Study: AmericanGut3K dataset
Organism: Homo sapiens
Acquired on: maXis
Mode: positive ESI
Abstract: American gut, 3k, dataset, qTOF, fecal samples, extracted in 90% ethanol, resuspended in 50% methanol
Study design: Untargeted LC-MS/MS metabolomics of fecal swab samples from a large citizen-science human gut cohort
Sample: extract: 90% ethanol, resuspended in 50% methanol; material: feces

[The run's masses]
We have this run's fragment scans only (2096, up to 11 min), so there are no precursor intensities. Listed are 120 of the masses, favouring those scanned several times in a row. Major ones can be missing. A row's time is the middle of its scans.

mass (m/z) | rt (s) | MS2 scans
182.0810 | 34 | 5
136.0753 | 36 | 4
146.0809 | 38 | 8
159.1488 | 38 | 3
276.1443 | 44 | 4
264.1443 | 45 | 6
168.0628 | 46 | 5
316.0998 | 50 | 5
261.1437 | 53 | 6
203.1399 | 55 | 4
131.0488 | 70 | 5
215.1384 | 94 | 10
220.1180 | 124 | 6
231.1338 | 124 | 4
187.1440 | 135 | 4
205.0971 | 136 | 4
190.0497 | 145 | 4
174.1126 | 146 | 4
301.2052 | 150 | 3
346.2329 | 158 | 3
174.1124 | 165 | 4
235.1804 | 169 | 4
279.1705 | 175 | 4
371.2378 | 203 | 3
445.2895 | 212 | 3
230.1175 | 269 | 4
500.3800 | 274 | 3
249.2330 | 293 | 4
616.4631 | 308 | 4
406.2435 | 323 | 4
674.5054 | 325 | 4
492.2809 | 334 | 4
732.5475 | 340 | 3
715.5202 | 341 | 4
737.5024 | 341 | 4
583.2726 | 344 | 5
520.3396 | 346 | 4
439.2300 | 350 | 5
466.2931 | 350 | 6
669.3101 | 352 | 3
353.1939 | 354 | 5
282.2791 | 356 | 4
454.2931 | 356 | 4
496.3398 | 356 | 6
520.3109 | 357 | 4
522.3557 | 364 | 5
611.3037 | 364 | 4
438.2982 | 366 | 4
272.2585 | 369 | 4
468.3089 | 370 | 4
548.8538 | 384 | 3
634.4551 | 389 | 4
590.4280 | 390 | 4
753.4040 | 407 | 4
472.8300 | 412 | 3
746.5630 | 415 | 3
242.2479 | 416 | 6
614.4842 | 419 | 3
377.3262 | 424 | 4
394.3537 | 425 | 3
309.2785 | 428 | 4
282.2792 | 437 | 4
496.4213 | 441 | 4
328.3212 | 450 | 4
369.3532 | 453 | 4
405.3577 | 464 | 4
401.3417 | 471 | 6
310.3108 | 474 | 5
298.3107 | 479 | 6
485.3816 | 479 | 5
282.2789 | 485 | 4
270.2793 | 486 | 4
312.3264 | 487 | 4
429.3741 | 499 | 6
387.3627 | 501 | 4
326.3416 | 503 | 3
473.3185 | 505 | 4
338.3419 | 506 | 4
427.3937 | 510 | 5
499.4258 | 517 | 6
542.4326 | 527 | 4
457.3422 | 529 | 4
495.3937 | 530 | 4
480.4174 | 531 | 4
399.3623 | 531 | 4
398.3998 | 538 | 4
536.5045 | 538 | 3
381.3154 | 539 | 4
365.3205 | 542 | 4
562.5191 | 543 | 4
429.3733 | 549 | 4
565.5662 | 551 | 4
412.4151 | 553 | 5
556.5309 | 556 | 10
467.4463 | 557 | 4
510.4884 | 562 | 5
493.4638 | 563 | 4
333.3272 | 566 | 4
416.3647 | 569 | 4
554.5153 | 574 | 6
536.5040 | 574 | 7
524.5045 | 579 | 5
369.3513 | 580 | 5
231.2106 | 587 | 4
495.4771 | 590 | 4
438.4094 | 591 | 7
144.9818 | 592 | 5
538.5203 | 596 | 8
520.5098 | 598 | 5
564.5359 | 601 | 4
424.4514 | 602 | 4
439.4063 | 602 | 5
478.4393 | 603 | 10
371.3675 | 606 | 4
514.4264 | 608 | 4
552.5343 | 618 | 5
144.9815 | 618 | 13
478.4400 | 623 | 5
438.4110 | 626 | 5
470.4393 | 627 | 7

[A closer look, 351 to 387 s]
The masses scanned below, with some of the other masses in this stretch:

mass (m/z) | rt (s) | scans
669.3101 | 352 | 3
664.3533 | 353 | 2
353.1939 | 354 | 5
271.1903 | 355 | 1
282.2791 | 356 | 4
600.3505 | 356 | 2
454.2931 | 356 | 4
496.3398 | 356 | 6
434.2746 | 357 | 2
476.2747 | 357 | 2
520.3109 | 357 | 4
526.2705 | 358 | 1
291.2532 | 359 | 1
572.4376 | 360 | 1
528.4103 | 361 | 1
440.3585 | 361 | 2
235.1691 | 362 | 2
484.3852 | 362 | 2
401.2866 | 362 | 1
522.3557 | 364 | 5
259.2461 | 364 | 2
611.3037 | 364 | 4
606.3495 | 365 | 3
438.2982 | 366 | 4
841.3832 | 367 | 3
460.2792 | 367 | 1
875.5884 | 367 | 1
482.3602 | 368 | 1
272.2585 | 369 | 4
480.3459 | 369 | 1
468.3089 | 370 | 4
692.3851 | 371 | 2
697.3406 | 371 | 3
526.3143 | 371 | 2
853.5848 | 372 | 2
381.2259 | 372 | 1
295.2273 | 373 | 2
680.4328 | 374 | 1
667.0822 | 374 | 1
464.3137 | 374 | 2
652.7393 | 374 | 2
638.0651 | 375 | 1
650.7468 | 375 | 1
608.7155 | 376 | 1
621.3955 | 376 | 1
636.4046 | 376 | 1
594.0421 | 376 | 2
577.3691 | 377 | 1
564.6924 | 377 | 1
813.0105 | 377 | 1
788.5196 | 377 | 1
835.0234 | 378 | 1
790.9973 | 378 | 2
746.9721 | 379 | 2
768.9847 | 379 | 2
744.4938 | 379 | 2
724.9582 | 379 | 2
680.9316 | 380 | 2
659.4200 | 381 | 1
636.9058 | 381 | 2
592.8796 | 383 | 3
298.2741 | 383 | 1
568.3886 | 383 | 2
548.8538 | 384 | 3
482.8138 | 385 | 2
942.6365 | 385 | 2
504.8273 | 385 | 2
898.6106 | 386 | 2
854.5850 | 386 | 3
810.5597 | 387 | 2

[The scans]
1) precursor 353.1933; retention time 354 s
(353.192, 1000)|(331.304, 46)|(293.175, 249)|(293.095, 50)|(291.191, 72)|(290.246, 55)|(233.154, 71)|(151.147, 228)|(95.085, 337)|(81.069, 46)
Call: Tentative composition C17H30NaO6+. (p = 0.82).
Assigned peaks:
81.069: C6H9+
95.085: C7H11+
151.147: C11H19+
293.175: C17H25O4+
353.192: C17H30NaO6+ precursor

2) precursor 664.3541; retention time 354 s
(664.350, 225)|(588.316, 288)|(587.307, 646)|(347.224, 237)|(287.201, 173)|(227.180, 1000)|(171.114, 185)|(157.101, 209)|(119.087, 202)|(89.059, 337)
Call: Tentative composition C31H54NO14+. Another ion of the same compound would help confirm this.

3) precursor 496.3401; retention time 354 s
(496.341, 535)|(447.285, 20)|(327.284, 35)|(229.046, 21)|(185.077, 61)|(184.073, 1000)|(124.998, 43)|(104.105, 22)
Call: Ion formula C24H51NO7P+; adduct and structure open. (p = 0.98). Likely class: Glycerophospholipids. This scan alone may not settle the call.
Assigned peaks:
184.073: C5H15NO4P+
496.341: C24H51NO7P+ precursor

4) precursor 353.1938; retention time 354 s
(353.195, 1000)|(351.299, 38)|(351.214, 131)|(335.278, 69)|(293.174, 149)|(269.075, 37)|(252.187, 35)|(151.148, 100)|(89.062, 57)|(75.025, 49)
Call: Tentative composition C17H30NaO6+.

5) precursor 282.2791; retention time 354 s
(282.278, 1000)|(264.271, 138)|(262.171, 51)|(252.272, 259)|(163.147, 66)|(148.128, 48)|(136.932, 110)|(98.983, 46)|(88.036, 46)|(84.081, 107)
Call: Tentative composition C18H36NO+. May be an in-source fragment.

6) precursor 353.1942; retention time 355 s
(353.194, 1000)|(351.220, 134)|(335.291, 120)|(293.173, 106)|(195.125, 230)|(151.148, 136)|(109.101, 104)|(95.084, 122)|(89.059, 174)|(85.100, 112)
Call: Tentative composition C17H30NaO6+. This scan alone may not settle the call.

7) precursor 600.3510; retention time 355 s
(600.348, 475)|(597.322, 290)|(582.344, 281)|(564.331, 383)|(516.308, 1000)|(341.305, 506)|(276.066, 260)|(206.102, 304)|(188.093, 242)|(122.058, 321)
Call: Tentative composition C27H55NO11P+. Another ion of the same compound would help confirm this.

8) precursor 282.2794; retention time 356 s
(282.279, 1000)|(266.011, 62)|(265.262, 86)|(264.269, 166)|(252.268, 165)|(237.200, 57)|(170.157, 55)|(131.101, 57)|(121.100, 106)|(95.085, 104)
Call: Ion formula C18H36NO+; adduct and structure open. May be an in-source fragment.

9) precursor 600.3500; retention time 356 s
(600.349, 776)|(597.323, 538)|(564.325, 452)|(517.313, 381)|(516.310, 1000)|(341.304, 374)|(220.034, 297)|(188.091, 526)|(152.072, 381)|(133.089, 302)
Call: No formula scored well. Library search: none.

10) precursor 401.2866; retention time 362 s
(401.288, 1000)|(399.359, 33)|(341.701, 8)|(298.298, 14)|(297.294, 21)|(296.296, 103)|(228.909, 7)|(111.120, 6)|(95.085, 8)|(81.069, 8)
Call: Tentative composition C20H42NaO6+. Another ion of the same compound would help confirm this.

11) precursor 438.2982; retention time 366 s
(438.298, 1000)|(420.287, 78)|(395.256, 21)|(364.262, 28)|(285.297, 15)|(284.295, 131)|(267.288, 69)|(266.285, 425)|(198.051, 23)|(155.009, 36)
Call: [M+H]+ of LPE O-16:1, C21H44NO6P. (p = 0.91).
Assigned peaks:
155.009: C3H8O5P+
198.051: C5H13NO5P+
266.285: C18H36N+ (loss of C3H9O6P)
284.295: C18H38NO+ (loss of C3H7O5P)
420.287: C21H43NO5P+ (loss of H2O)
438.298: C21H45NO6P+ precursor

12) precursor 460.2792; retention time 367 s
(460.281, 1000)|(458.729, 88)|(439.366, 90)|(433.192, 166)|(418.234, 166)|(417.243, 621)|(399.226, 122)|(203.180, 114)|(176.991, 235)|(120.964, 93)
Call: Elutes with scan 11, and together they fit one molecule, C21H44NO6P, as [M+H]+ there and [M+Na]+ here. The ion is then C21H44NNaO6P+.

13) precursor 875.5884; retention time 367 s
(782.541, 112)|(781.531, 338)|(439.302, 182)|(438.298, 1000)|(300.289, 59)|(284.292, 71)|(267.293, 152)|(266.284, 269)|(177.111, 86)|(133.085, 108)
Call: Elutes with scan 11, and together they fit one molecule, C21H44NO6P, as [M+H]+ there and [2M+H]+ here. Probably LPE O-16:1, C21H44NO6P, as [2M+H]+. Another ion of the same compound would help confirm this. (p = 0.75).
Assigned peaks:
266.284: C18H36N+
300.289: C18H38NO2+

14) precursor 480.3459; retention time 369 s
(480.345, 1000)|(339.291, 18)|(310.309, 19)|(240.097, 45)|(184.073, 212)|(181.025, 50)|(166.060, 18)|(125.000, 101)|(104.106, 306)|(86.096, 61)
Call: Likely formula C24H50NO6P ([M+H]+, ion C24H51NO6P+). (p = 0.99). Likely class: Glycerophospholipids.
Assigned peaks:
86.096: C5H12N+
104.106: C5H14NO+
125.000: C2H6O4P+
181.025: C5H10O5P+
184.073: C5H15NO4P+
310.309: C20H40NO+ (loss of C4H11O5P)
480.345: C24H51NO6P+ precursor

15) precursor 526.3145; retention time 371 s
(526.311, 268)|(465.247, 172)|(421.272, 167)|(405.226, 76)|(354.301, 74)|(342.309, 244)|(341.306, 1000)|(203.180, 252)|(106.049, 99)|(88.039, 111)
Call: Ion formula C24H49NO9P+; adduct and structure open.

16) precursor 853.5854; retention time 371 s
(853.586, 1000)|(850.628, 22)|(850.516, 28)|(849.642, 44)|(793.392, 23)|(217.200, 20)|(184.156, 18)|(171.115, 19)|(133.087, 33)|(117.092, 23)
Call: Tentative composition C42H86NaO15+. Another ion of the same compound would help confirm this.

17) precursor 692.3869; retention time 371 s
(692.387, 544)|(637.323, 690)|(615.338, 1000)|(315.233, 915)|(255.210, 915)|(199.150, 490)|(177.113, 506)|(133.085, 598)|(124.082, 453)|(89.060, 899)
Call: Tentative composition C33H58NO14+. This scan alone may not settle the call.

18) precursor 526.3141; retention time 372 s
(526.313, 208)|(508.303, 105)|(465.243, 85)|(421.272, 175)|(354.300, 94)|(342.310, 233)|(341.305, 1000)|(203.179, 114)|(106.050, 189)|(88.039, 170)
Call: [M+H]+ of LPS 18:0, C24H48NO9P. (p = 0.91).
Assigned peaks:
88.039: C3H6NO2+
106.050: C3H8NO3+
203.179: C15H23+
341.305: C21H41O3+ (loss of C3H8NO6P)
354.300: C21H40NO3+ (loss of C3H9O6P)
508.303: C24H47NO8P+ (loss of H2O)
526.313: C24H49NO9P+ precursor

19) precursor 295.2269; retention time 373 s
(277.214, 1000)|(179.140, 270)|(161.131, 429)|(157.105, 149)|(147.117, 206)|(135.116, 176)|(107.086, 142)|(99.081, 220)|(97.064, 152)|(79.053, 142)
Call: Ion formula C18H31O3+; adduct and structure open.

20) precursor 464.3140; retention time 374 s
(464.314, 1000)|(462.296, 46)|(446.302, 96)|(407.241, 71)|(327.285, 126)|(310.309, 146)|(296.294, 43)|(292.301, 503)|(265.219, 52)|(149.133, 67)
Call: Ion formula C23H47NO6P+; adduct and structure open.

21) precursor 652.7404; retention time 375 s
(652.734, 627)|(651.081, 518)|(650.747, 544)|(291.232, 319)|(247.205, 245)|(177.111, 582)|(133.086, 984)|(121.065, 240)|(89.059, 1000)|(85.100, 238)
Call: By mass alone: 133.086 C6H13O3+, 121.065 C8H9O+, 89.059 C4H9O2+. Often a marker: 133.086 (polyethylene glycol unit), 89.059 (polyethylene glycol unit); isomers are possible. No formula scored well. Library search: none.

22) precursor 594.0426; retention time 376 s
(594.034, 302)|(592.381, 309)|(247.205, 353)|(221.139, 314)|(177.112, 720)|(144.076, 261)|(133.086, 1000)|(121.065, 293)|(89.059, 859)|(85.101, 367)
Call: By mass alone: 144.076 C5H10N3O2+, 133.086 C6H13O3+, 121.065 C8H9O+, 89.059 C4H9O2+, 85.101 C6H13+. Often a marker: 133.086 (polyethylene glycol unit), 89.059 (polyethylene glycol unit); isomers are possible. No formula scored well. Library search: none.

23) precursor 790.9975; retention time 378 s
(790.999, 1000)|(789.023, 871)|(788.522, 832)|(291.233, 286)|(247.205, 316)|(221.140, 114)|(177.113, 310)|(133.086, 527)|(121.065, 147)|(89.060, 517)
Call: By mass alone: 133.086 C6H13O3+, 121.065 C8H9O+, 89.060 C4H9O2+. Often a marker: 133.086 (polyethylene glycol unit), 89.060 (polyethylene glycol unit); isomers are possible. No formula scored well. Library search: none.

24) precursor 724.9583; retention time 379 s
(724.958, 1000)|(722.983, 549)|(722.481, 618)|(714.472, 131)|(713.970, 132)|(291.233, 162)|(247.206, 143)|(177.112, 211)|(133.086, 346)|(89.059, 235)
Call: By mass alone: 133.086 C6H13O3+, 89.059 C4H9O2+. Often a marker: 133.086 (polyethylene glycol unit), 89.059 (polyethylene glycol unit); isomers are possible. No formula scored well. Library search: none.

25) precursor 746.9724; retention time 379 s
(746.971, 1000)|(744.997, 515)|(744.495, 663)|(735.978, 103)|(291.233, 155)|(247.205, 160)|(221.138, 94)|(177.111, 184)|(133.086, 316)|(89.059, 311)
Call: By mass alone: 89.059 C4H9O2+. Often a marker: 89.059 (polyethylene glycol unit); isomers are possible. No formula scored well. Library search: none.

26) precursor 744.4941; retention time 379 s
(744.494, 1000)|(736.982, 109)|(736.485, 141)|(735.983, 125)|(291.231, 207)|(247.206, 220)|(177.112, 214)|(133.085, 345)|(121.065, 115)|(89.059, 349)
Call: By mass alone: 133.085 C6H13O3+, 121.065 C8H9O+, 89.059 C4H9O2+. Often a marker: 133.085 (polyethylene glycol unit), 89.059 (polyethylene glycol unit); isomers are possible. No formula scored well. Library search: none.

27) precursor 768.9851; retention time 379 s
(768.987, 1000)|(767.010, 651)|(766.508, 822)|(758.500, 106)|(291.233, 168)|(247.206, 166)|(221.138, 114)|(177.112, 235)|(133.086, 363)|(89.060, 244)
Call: By mass alone: 133.086 C6H13O3+, 89.060 C4H9O2+. Often a marker: 133.086 (polyethylene glycol unit), 89.060 (polyethylene glycol unit); isomers are possible. No formula scored well. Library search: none.

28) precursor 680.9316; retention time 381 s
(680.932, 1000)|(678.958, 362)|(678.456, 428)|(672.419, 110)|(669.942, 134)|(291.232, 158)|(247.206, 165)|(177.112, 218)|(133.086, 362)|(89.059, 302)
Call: By mass alone: 133.086 C6H13O3+, 89.059 C4H9O2+. Often a marker: 133.086 (polyethylene glycol unit), 89.059 (polyethylene glycol unit); isomers are possible. No formula scored well. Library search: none.

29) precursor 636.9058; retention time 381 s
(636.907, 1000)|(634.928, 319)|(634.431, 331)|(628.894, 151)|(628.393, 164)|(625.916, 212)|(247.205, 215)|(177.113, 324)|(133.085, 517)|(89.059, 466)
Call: By mass alone: 133.085 C6H13O3+, 89.059 C4H9O2+. Often a marker: 133.085 (polyethylene glycol unit), 89.059 (polyethylene glycol unit); isomers are possible. No formula scored well. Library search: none.

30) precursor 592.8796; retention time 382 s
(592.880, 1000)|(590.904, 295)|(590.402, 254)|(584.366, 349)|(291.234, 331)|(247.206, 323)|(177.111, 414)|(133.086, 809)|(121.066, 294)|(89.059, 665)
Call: By mass alone: 133.086 C6H13O3+, 89.059 C4H9O2+. Often a marker: 133.086 (polyethylene glycol unit), 89.059 (polyethylene glycol unit); isomers are possible. No formula scored well. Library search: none.

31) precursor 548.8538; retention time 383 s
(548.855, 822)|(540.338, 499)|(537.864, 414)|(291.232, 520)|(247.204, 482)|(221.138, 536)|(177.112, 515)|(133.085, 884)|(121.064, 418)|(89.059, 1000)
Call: By mass alone: 133.085 C6H13O3+, 121.064 C8H9O+, 89.059 C4H9O2+. Often a marker: 133.085 (polyethylene glycol unit), 89.059 (polyethylene glycol unit); isomers are possible. No formula scored well. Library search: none.

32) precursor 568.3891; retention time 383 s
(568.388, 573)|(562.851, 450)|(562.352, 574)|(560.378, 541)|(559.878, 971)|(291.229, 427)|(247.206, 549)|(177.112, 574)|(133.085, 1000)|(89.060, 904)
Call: By mass alone: 133.085 C6H13O3+, 89.060 C4H9O2+. Often a marker: 133.085 (polyethylene glycol unit), 89.060 (polyethylene glycol unit); isomers are possible. No formula scored well. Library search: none.

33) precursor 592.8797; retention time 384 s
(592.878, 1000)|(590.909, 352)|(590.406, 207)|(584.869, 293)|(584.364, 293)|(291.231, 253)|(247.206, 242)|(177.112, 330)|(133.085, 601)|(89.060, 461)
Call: By mass alone: 89.060 C4H9O2+. Often a marker: 89.060 (polyethylene glycol unit); isomers are possible. No formula scored well. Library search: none.

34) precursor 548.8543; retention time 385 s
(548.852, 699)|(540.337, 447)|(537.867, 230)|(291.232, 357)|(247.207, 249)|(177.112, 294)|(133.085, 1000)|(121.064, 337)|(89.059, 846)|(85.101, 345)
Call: By mass alone: 133.085 C6H13O3+, 121.064 C8H9O+, 89.059 C4H9O2+, 85.101 C6H13+. Often a marker: 133.085 (polyethylene glycol unit), 89.059 (polyethylene glycol unit); isomers are possible. No formula scored well. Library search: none.

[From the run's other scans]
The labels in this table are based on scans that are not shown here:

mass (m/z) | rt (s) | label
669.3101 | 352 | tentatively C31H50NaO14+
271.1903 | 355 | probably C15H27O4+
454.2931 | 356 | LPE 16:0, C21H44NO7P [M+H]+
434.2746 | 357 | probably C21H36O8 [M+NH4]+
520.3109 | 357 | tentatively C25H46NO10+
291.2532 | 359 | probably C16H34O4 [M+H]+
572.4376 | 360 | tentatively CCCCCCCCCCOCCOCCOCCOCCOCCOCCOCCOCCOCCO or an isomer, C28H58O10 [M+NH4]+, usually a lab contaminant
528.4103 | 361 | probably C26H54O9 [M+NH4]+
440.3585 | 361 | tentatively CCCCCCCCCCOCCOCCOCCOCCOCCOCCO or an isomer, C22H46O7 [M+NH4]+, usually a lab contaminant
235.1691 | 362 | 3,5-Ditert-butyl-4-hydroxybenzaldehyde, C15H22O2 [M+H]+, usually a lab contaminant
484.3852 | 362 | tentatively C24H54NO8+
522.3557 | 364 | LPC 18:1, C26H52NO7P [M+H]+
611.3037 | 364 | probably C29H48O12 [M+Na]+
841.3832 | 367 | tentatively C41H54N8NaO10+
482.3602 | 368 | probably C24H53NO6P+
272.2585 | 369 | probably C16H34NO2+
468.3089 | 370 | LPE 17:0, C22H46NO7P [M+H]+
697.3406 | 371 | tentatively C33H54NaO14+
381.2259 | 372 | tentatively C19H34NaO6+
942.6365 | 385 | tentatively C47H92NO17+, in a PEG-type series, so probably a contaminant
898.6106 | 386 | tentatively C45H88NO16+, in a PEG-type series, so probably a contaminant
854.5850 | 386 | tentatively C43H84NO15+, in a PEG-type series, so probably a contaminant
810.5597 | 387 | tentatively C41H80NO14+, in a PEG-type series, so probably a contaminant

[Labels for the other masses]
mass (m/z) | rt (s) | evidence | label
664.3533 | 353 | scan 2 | tentatively C31H54NO14+
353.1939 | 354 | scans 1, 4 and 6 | tentatively C17H30NaO6+
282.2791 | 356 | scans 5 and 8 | tentatively C18H36NO+
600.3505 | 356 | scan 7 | tentatively C27H55NO11P+
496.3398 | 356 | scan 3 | probably C24H51NO7P+
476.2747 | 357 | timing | probably [M+Na]+ of the molecule that gives 454.2931 (LPE 16:0)
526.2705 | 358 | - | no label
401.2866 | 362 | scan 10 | tentatively C20H42NaO6+
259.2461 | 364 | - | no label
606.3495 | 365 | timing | probably [M+NH4]+ of the molecule that gives 611.3037 (C29H48O12)
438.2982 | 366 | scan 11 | LPE O-16:1, C21H44NO6P [M+H]+
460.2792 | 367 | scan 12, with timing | probably [M+Na]+ of the molecule that gives 438.2982 (LPE O-16:1)
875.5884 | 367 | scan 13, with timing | probably [2M+H]+ of the molecule that gives 438.2982 (LPE O-16:1)
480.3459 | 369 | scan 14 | probably C24H50NO6P [M+H]+
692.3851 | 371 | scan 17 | tentatively C33H58NO14+
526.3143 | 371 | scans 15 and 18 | LPS 18:0, C24H48NO9P [M+H]+
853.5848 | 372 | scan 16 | tentatively C42H86NaO15+
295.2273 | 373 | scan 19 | probably C18H31O3+
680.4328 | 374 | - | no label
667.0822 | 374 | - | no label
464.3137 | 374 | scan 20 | probably C23H47NO6P+
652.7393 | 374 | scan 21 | no label
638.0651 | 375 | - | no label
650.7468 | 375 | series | probably a PEG-type polymer or detergent, one of a series with steps of C2H4O
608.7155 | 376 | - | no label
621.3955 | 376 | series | probably a PEG-type polymer or detergent, one of a series with steps of C2H4O
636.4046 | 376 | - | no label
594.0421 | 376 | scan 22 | no label
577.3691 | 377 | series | probably a PEG-type polymer or detergent, one of a series with steps of C2H4O
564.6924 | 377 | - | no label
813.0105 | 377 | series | probably a PEG-type polymer or detergent, one of a series with steps of C2H4O
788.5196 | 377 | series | probably a PEG-type polymer or detergent, one of a series with steps of C2H4O
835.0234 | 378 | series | probably a PEG-type polymer or detergent, one of a series with steps of C2H4O
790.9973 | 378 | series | probably a PEG-type polymer or detergent, one of a series with steps of C2H4O
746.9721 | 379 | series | probably a PEG-type polymer or detergent, one of a series with steps of C2H4O
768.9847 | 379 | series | probably a PEG-type polymer or detergent, one of a series with steps of C2H4O
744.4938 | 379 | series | probably a PEG-type polymer or detergent, one of a series with steps of C2H4O
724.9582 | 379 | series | probably a PEG-type polymer or detergent, one of a series with steps of C2H4O
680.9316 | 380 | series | probably a PEG-type polymer or detergent, one of a series with steps of C2H4O
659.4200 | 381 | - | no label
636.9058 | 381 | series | probably a PEG-type polymer or detergent, one of a series with steps of C2H4O
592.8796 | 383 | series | probably a PEG-type polymer or detergent, one of a series with steps of C2H4O
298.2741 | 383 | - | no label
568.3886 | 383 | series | probably a PEG-type polymer or detergent, one of a series with steps of C2H4O
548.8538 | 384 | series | probably a PEG-type polymer or detergent, one of a series with steps of C2H4O
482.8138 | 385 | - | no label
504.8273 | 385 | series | probably a PEG-type polymer or detergent, one of a series with steps of C2H4O

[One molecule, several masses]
- At 356 s, 2 masses probably come from one molecule, LPE 16:0 (C21H44NO7P): 454.2931 [M+H]+ and 476.2747 [M+Na]+.
- At 364 s, 2 masses probably come from one molecule, C29H48O12: 611.3037 [M+Na]+ and 606.3495 [M+NH4]+.
- At 366 s, 3 masses probably come from one molecule, LPE O-16:1 (C21H44NO6P): 438.2982 [M+H]+, 460.2792 [M+Na]+ and 875.5884 [2M+H]+.